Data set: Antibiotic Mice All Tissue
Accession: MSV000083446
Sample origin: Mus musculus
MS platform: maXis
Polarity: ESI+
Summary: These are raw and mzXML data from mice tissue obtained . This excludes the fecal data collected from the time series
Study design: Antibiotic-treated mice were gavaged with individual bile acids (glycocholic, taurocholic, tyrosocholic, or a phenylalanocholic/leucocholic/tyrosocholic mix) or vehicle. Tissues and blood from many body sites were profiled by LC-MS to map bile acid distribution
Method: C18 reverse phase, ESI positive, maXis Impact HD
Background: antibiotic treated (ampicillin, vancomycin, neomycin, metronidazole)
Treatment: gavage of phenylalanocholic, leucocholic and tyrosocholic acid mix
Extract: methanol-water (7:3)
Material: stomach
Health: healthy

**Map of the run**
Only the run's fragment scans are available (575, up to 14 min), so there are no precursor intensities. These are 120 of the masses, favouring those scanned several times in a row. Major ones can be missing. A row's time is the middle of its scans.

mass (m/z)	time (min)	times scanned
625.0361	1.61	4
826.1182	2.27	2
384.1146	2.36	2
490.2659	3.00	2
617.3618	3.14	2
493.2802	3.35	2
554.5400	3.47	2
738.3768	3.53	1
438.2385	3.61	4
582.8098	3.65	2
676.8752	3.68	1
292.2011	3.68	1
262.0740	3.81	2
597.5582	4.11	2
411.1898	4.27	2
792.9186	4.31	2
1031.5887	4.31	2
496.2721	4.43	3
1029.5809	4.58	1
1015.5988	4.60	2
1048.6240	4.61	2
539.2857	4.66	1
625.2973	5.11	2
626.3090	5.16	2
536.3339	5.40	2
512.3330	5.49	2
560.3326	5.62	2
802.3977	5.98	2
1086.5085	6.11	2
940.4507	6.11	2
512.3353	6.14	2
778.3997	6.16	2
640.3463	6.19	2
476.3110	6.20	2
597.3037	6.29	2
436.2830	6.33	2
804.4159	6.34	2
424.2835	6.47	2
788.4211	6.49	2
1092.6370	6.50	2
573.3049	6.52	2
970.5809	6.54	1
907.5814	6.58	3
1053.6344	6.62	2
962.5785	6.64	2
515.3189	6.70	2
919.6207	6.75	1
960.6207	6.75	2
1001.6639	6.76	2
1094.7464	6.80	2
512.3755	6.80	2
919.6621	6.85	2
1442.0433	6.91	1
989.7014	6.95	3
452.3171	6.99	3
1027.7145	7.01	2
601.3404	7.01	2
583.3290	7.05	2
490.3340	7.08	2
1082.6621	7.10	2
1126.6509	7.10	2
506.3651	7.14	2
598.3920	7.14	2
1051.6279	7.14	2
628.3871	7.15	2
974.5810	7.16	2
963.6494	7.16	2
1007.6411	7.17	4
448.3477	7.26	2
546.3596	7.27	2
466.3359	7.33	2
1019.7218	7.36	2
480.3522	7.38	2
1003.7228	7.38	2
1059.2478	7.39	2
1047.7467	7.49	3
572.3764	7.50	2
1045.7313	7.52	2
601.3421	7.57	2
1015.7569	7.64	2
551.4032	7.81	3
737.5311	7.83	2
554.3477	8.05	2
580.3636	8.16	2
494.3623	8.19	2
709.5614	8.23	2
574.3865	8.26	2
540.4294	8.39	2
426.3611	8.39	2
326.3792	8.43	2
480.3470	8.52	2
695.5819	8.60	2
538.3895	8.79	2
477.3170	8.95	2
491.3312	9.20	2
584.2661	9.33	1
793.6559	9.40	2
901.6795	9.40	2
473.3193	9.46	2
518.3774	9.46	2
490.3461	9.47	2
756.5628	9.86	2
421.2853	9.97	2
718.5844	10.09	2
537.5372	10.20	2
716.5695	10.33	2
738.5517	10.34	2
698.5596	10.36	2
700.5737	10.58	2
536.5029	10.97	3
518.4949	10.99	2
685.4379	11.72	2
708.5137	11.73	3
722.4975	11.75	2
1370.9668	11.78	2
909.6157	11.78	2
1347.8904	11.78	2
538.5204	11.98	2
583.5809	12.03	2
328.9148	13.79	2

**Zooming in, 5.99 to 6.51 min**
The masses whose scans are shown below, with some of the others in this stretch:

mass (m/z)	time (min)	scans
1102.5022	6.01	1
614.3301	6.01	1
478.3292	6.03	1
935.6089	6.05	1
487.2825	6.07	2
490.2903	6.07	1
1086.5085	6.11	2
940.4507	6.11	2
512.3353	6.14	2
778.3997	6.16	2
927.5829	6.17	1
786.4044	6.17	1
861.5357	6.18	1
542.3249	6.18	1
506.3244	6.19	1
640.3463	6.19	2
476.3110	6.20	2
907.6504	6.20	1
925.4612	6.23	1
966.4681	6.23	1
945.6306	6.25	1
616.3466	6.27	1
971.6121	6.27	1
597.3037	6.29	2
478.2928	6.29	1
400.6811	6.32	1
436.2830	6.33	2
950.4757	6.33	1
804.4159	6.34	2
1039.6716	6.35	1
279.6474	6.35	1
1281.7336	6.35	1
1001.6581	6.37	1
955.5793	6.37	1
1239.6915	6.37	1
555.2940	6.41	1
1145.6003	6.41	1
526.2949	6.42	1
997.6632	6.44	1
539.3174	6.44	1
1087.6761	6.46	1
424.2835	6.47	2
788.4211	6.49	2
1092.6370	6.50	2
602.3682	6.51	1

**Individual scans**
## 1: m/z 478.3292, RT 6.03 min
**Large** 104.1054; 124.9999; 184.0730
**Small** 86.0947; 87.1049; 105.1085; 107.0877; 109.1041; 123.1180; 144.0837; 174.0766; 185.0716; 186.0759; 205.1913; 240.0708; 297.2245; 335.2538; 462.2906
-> The ion is C24H49NO6P+. (p = 1.00). Likely class: Glycerophospholipids.
Peak formulas, by exact mass: 86.0947 C5H12N+ | 104.1054 C5H14NO+ | 123.1180 C9H15+ | 124.9999 C2H6O4P+ | 184.0730 C5H15NO4P+

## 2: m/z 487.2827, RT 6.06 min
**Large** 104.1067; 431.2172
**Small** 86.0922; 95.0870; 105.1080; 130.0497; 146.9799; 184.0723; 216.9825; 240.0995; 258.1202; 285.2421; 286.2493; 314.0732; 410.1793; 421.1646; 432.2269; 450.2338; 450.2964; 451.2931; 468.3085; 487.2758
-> Neutral losses: C4H8 to 431.2172. Small ions: 104.1067 C5H14NO+. Possible markers: 104.1067 (choline).

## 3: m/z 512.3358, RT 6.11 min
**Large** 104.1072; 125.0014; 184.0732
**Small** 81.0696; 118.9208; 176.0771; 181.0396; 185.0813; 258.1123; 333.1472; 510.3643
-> Tentatively the lipid LPC 16:0;O (C24H50NO8P, [M+H]+). (p = 0.94).
Peak formulas, by exact mass: 81.0696 C6H9+ | 104.1072 C5H14NO+ | 125.0014 C2H6O4P+ | 184.0732 C5H15NO4P+ | 185.0813 C9H13O4+

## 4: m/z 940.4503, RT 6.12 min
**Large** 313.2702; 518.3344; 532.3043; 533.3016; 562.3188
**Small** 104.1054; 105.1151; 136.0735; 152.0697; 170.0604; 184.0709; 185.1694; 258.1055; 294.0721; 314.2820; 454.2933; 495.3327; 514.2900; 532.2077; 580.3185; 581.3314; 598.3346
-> Small ions: 105.1151 C3H13N4+, 104.1054 C5H14NO+.

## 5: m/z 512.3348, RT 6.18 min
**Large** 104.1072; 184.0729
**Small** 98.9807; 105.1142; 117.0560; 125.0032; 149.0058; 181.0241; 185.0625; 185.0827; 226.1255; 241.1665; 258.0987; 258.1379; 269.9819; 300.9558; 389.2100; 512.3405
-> Tentatively the lipid LPC 16:0;O (C24H50NO8P, [M+H]+). This scan alone may not settle the call. (p = 0.78).
Peak formulas, by exact mass: 104.1072 C5H14NO+ | 184.0729 C5H15NO4P+

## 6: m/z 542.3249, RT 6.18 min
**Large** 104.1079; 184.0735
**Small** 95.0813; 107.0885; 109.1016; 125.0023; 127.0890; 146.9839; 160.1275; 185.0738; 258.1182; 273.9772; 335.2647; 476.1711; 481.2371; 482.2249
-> Probably LPC 20:5, C28H48NO7P, as [M+H]+. (p = 0.78).
Peak formulas, by exact mass: 104.1079 C5H14NO+ | 146.9839 C4H4O4P+

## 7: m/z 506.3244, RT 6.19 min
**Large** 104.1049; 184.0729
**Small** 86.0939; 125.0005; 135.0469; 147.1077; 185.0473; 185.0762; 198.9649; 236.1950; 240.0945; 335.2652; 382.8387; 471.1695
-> Ion C25H49NO7P+, likely [M+H]+ of C25H48NO7P; structure open. (p = 0.95). Likely class: Glycerophospholipids.
Peak formulas, by exact mass: 125.0005 C2H6O4P+ | 184.0729 C5H15NO4P+

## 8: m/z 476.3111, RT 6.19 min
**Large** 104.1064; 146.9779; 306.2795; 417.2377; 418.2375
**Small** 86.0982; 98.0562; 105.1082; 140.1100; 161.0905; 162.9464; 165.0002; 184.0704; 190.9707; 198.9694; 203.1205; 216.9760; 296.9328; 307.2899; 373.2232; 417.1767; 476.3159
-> The ion is C22H48NNaO6P+. (p = 1.00). Likely class: Glycerophospholipids.
Peak formulas, by exact mass: 104.1064 C5H14NO+ | 417.2377 C19H39NaO6P+ (C3H9N lost) | 476.3159 precursor

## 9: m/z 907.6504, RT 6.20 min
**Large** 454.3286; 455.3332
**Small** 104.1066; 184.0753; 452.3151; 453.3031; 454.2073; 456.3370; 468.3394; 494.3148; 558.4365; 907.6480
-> Best ion formula, uncertain: C44H97N2O12P2+. (p = 0.79).
Peak formulas, by exact mass: 104.1066 C5H14NO+ | 907.6480 precursor

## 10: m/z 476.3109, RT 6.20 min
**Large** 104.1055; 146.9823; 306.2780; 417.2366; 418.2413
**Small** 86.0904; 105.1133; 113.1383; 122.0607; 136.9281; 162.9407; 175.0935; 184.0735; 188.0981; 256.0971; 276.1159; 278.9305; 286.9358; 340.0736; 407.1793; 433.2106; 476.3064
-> Tentatively the lipid LPC O-14:0 (C22H48NO6P, [M+Na]+). (p = 0.64).
Peak formulas, by exact mass: 104.1055 C5H14NO+ | 417.2366 C19H39NaO6P+ (C3H9N lost) | 476.3064 precursor

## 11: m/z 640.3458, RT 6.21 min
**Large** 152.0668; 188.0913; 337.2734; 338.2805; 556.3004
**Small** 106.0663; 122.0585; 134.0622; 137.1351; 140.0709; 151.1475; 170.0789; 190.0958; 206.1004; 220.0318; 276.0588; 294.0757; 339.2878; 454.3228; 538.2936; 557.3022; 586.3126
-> Ion C29H55NO12P+, likely [M+H]+ of C29H54NO12P; structure open. (p = 0.95). Likely class: Glycerophospholipids.
Candidates for C29H54NO12P [M+H]+, with the chance of each: CCCCCC=CCC=CCCCCCCCC(=O)OCC(O)COP(=O)(O)OCCNCC1(O)OCC(O)C(O)C1O 44% | CCCCCC=CCC=CCCCCCCCC(=O)OC(CO)COP(=O)(O)OCCNCC1(O)OCC(O)C(O)C1O 27% | Hexosyl LPE 18:2, CCCCCC=CCC=CCCCCCCCC(=O)OC(CO)COP(=O)(O)OCCNC1OC(CO)C(O)C(O)C1O 6% | something else 23%
Peak formulas, by exact mass: 106.0663 C7H8N+ | 122.0585 C7H8NO+ | 140.0709 C7H10NO2+ | 151.1475 C11H19+ | 170.0789 C8H12NO3+ | 188.0913 C8H14NO4+ | 206.1004 C8H16NO5+ | 337.2734 C21H37O3+ | 339.2878 C21H39O3+ | 556.3004 C28H47NO8P+ | 586.3126 C29H49NO9P+ (3 H2O lost)

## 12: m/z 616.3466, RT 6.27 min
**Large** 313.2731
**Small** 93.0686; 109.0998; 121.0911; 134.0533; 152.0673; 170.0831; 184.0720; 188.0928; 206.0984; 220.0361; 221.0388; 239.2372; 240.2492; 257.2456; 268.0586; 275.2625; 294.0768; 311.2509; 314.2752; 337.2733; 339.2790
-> Ion C27H55NO12P+, likely [M+H]+ of C27H54NO12P; structure open. (p = 0.86). Likely class: Glycerophospholipids.
Candidates for C27H54NO12P [M+H]+, with the chance of each: CCCCCCCCCCCCCCCC(=O)OCC(O)COP(=O)(O)OCCNCC1(O)OCC(O)C(O)C1O 23% | CCCCCCCCCCCCCCCC(=O)OC(CO)COP(=O)(O)OCCNCC1(O)OCC(O)C(O)C1O 10% | something else 67%
Peak formulas, by exact mass: 188.0928 C8H14NO4+ | 206.0984 C15H12N+ | 220.0361 C7H11NO5P+ | 239.2372 C16H31O+ | 313.2731 C19H37O3+ | 337.2733 C21H37O3+

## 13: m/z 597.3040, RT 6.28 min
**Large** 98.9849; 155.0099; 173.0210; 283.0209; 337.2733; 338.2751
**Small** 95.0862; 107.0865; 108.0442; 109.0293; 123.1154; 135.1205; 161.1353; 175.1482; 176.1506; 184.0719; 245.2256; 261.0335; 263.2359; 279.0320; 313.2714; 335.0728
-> Tentatively the lipid LPI 18:2 (C27H49O12P, [M+H]+). (p = 0.59).
Peak formulas, by exact mass: 95.0862 C7H11+ | 98.9849 H4O4P+ | 107.0865 C8H11+ | 109.0293 C6H5O2+ | 123.1154 C9H15+ | 155.0099 C3H8O5P+ | 173.0210 C3H10O6P+ | 175.1482 C13H19+ | 245.2256 C18H29+ | 263.2359 C18H31O+ | 313.2714 C19H37O3+ | 335.0728 C9H20O11P+ | 337.2733 C21H37O3+

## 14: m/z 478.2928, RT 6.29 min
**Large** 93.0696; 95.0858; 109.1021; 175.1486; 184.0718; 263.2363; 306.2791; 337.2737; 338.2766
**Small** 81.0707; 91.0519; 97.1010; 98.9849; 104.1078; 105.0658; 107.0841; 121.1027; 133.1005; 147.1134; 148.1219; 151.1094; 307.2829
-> The ion is C23H45NO7P+. (p = 0.96). Likely class: Glycerophospholipids.
Peak formulas, by exact mass: 81.0707 C6H9+ | 93.0696 C7H9+ | 95.0858 C7H11+ | 97.1010 C7H13+ | 98.9849 H4O4P+ | 104.1078 C5H14NO+ | 107.0841 C8H11+ | 109.1021 C8H13+ | 121.1027 C9H13+ | 133.1005 C10H13+ | 175.1486 C13H19+ | 184.0718 C5H15NO4P+ | 263.2363 C18H31O+ | 306.2791 C20H36NO+ (C3H9O6P lost) | 337.2737 C21H37O3+ (C2H8NO4P lost)

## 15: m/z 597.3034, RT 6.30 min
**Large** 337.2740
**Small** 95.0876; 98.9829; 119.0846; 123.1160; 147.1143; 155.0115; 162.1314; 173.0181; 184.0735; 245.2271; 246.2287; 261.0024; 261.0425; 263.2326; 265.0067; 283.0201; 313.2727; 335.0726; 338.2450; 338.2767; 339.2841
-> Tentatively the lipid LPI 18:2 (C27H49O12P, [M+H]+). (p = 0.62).
Peak formulas, by exact mass: 98.9829 H4O4P+ | 119.0846 C9H11+ | 123.1160 C9H15+ | 245.2271 C18H29+ | 313.2727 C19H37O3+ | 335.0726 C9H20O11P+ | 337.2740 C21H37O3+

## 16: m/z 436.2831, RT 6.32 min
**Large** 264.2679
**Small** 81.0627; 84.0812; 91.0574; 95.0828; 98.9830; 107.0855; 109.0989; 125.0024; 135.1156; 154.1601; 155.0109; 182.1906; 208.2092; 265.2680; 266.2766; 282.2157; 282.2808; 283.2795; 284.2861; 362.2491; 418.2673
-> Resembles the [M+H]+ spectrum of LPE O-16:1 (m/z 438.2979); the precursor differs by -H2. Ion C21H43NO6P+, neutral C21H42NO6P. Likely change: two fewer hydrogens (one more ring or double bond). Treat the relationship as a lead only.
Peak formulas, by exact mass: 84.0812 C5H10N+ | 98.9830 H4O4P+ | 264.2679 C18H34N+ (C3H9O6P lost) | 282.2808 C18H36NO+ (C3H7O5P lost) | 418.2673 C21H41NO5P+ (H2O lost)

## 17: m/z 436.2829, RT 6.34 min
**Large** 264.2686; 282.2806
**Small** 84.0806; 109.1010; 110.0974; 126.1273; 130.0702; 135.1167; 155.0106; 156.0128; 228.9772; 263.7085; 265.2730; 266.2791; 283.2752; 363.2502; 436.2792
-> Level 3: related to LPE O-18:1, with -C2H6 (-30.0470 Da). So [M+H]+ of C21H42NO6P. The scaffold is a hypothesis.
Peak formulas, by exact mass: 84.0806 C5H10N+ | 155.0106 C3H8O5P+ | 264.2686 C18H34N+ (C3H9O6P lost) | 282.2806 C18H36NO+ (C3H7O5P lost) | 436.2792 precursor

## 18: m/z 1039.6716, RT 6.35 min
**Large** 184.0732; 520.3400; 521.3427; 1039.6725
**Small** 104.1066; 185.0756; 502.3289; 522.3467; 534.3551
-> Best ion formula, uncertain: C52H101N2O14P2+. Some main peaks are unassigned, so the spectrum may be mixed.

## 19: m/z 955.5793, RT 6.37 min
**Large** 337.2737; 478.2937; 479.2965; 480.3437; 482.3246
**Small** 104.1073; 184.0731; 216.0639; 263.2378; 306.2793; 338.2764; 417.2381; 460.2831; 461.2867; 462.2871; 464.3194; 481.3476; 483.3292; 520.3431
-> Best ion formula, uncertain: C46H89N2O14P2+. (p = 0.77) Likely class: Glycerophospholipids.

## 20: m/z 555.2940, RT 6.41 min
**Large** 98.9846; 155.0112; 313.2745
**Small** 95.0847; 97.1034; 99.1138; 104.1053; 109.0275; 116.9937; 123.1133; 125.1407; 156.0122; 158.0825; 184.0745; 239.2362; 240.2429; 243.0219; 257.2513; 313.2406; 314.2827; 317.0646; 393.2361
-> Probably LPI 16:0, C25H49O12P, as [M+H-H2O]+. (p = 0.72).
Peak formulas, by exact mass: 98.9846 H4O4P+ | 313.2745 C19H37O3+ | 393.2361 C19H38O6P+ (C6H10O5 lost)

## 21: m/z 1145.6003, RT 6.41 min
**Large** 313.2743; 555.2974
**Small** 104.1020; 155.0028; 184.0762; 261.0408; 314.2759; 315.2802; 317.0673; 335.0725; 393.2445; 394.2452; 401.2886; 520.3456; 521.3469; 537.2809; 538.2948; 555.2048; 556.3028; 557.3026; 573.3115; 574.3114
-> Appears at about the same time as scan 20, and the two masses fit one molecule, C25H49O12P, as [M+H-H2O]+ there and [2M+H]+ here. The ion is then C50H99O24P2+.
Peak formulas, by exact mass: 313.2743 C19H37O3+

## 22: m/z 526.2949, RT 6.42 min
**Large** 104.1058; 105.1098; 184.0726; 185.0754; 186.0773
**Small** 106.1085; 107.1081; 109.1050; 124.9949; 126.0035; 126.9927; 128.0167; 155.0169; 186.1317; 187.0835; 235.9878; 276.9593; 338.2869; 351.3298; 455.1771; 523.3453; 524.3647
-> Probably LPE 22:6, C27H44NO7P, as [M+H]+. This scan alone may not settle the call. (p = 0.71).
Peak formulas, by exact mass: 104.1058 C5H14NO+ | 184.0726 C5H15NO4P+ | 186.0773 C8H12NO4+ | 338.2869 C24H36N+ (C3H9O7P lost)

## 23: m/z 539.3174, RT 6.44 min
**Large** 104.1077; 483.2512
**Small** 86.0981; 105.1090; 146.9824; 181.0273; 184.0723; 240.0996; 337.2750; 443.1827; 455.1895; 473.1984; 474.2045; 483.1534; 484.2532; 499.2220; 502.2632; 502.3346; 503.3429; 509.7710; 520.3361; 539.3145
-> Neutral losses: C4H8 to 483.2512. Small ions: 104.1077 C5H14NO+. Possible markers: 104.1077 (choline).

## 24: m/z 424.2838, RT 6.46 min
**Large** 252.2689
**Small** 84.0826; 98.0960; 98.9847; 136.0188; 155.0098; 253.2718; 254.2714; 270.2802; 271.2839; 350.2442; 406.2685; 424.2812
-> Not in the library, but it fragments like LPE O-16:1 offset by -14.0157 = -CH2. So [M+H]+ of C20H42NO6P. Most simply one CH2 fewer (demethylated form or lower homolog), position undetermined. The formula is firmer than the structure.
Peak formulas, by exact mass: 98.0960 C6H12N+ | 98.9847 H4O4P+ | 155.0098 C3H8O5P+ | 252.2689 C17H34N+ (C3H9O6P lost) | 270.2802 C17H36NO+ (C3H7O5P lost) | 350.2442 C17H37NO4P+ (C3H6O2 lost) | 406.2685 C20H41NO5P+ (H2O lost) | 424.2812 precursor

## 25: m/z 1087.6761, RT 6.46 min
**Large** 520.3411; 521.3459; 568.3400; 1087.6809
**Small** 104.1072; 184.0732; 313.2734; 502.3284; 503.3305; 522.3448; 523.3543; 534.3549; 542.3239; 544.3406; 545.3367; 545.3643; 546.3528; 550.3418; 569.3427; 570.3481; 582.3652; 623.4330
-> The ion is C56H101N2O14P2+. This scan alone may not settle the call. Some main peaks are unassigned, so the spectrum may be mixed.

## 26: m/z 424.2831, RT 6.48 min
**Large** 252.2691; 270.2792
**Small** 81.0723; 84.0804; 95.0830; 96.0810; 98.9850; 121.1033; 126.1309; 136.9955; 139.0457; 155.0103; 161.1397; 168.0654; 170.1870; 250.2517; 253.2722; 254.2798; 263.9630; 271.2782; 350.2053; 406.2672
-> Probably LPE O-15:1, C20H42NO6P, as [M+H]+. (p = 0.88).
Peak formulas, by exact mass: 98.9850 H4O4P+ | 155.0103 C3H8O5P+ | 252.2691 C17H34N+ (C3H9O6P lost) | 270.2792 C17H36NO+ (C3H7O5P lost)

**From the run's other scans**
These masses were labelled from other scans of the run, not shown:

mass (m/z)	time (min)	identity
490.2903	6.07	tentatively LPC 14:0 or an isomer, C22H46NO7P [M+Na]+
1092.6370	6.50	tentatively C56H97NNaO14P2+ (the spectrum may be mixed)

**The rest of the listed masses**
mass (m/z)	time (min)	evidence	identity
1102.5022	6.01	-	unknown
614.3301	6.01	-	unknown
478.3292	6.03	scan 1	C24H49NO6P+
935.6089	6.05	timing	probably [2M+H]+ of the molecule that gives 490.2903 (tentatively LPC 14:0 or an isomer)
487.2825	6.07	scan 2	unknown
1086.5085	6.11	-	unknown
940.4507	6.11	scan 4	unknown
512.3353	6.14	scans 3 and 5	tentatively LPC 16:0;O, C24H50NO8P [M+H]+
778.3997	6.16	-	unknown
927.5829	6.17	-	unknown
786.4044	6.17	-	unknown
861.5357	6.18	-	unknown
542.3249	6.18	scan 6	likely LPC 20:5, C28H48NO7P [M+H]+
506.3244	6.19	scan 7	probably C25H48NO7P [M+H]+
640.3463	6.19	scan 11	probably C29H54NO12P [M+H]+
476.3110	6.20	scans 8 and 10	tentatively LPC O-14:0, C22H48NO6P [M+Na]+
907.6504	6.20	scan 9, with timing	probably [2M+H]+ of the molecule that gives 476.3110 (tentatively LPC O-14:0)
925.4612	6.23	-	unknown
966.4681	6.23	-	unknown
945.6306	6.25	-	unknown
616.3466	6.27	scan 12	probably C27H54NO12P [M+H]+
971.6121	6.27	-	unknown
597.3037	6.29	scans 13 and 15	tentatively LPI 18:2, C27H49O12P [M+H]+
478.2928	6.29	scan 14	C23H45NO7P+
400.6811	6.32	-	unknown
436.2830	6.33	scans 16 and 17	probably C21H42NO6P [M+H]+
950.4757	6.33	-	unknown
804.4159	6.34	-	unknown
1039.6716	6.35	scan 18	tentatively C52H101N2O14P2+ (the spectrum may be mixed)
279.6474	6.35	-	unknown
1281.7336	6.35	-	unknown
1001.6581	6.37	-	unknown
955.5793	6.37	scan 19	tentatively C46H89N2O14P2+
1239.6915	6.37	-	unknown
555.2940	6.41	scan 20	likely LPI 16:0, C25H49O12P [M+H-H2O]+
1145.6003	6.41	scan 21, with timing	probably [2M+H]+ of the molecule that gives 555.2940 (likely LPI 16:0)
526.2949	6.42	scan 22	likely LPE 22:6, C27H44NO7P [M+H]+
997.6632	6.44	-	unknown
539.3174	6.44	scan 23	unknown
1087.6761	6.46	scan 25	probably C56H101N2O14P2+ (the spectrum may be mixed)
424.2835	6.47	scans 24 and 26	likely LPE O-15:1, C20H42NO6P [M+H]+
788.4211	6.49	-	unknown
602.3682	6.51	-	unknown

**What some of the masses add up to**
- At 6.07 min, 2 masses probably come from one molecule, tentatively LPC 14:0 or an isomer (C22H46NO7P): 490.2903 [M+Na]+ and 935.6089 [2M+H]+.
- At 6.20 min, 2 masses probably come from one molecule, tentatively LPC O-14:0 (C22H48NO6P): 476.3110 [M+Na]+ and 907.6504 [2M+H]+.
- At 6.41 min, 2 masses probably come from one molecule, likely LPI 16:0 (C25H49O12P): 555.2940 [M+H-H2O]+ and 1145.6003 [2M+H]+.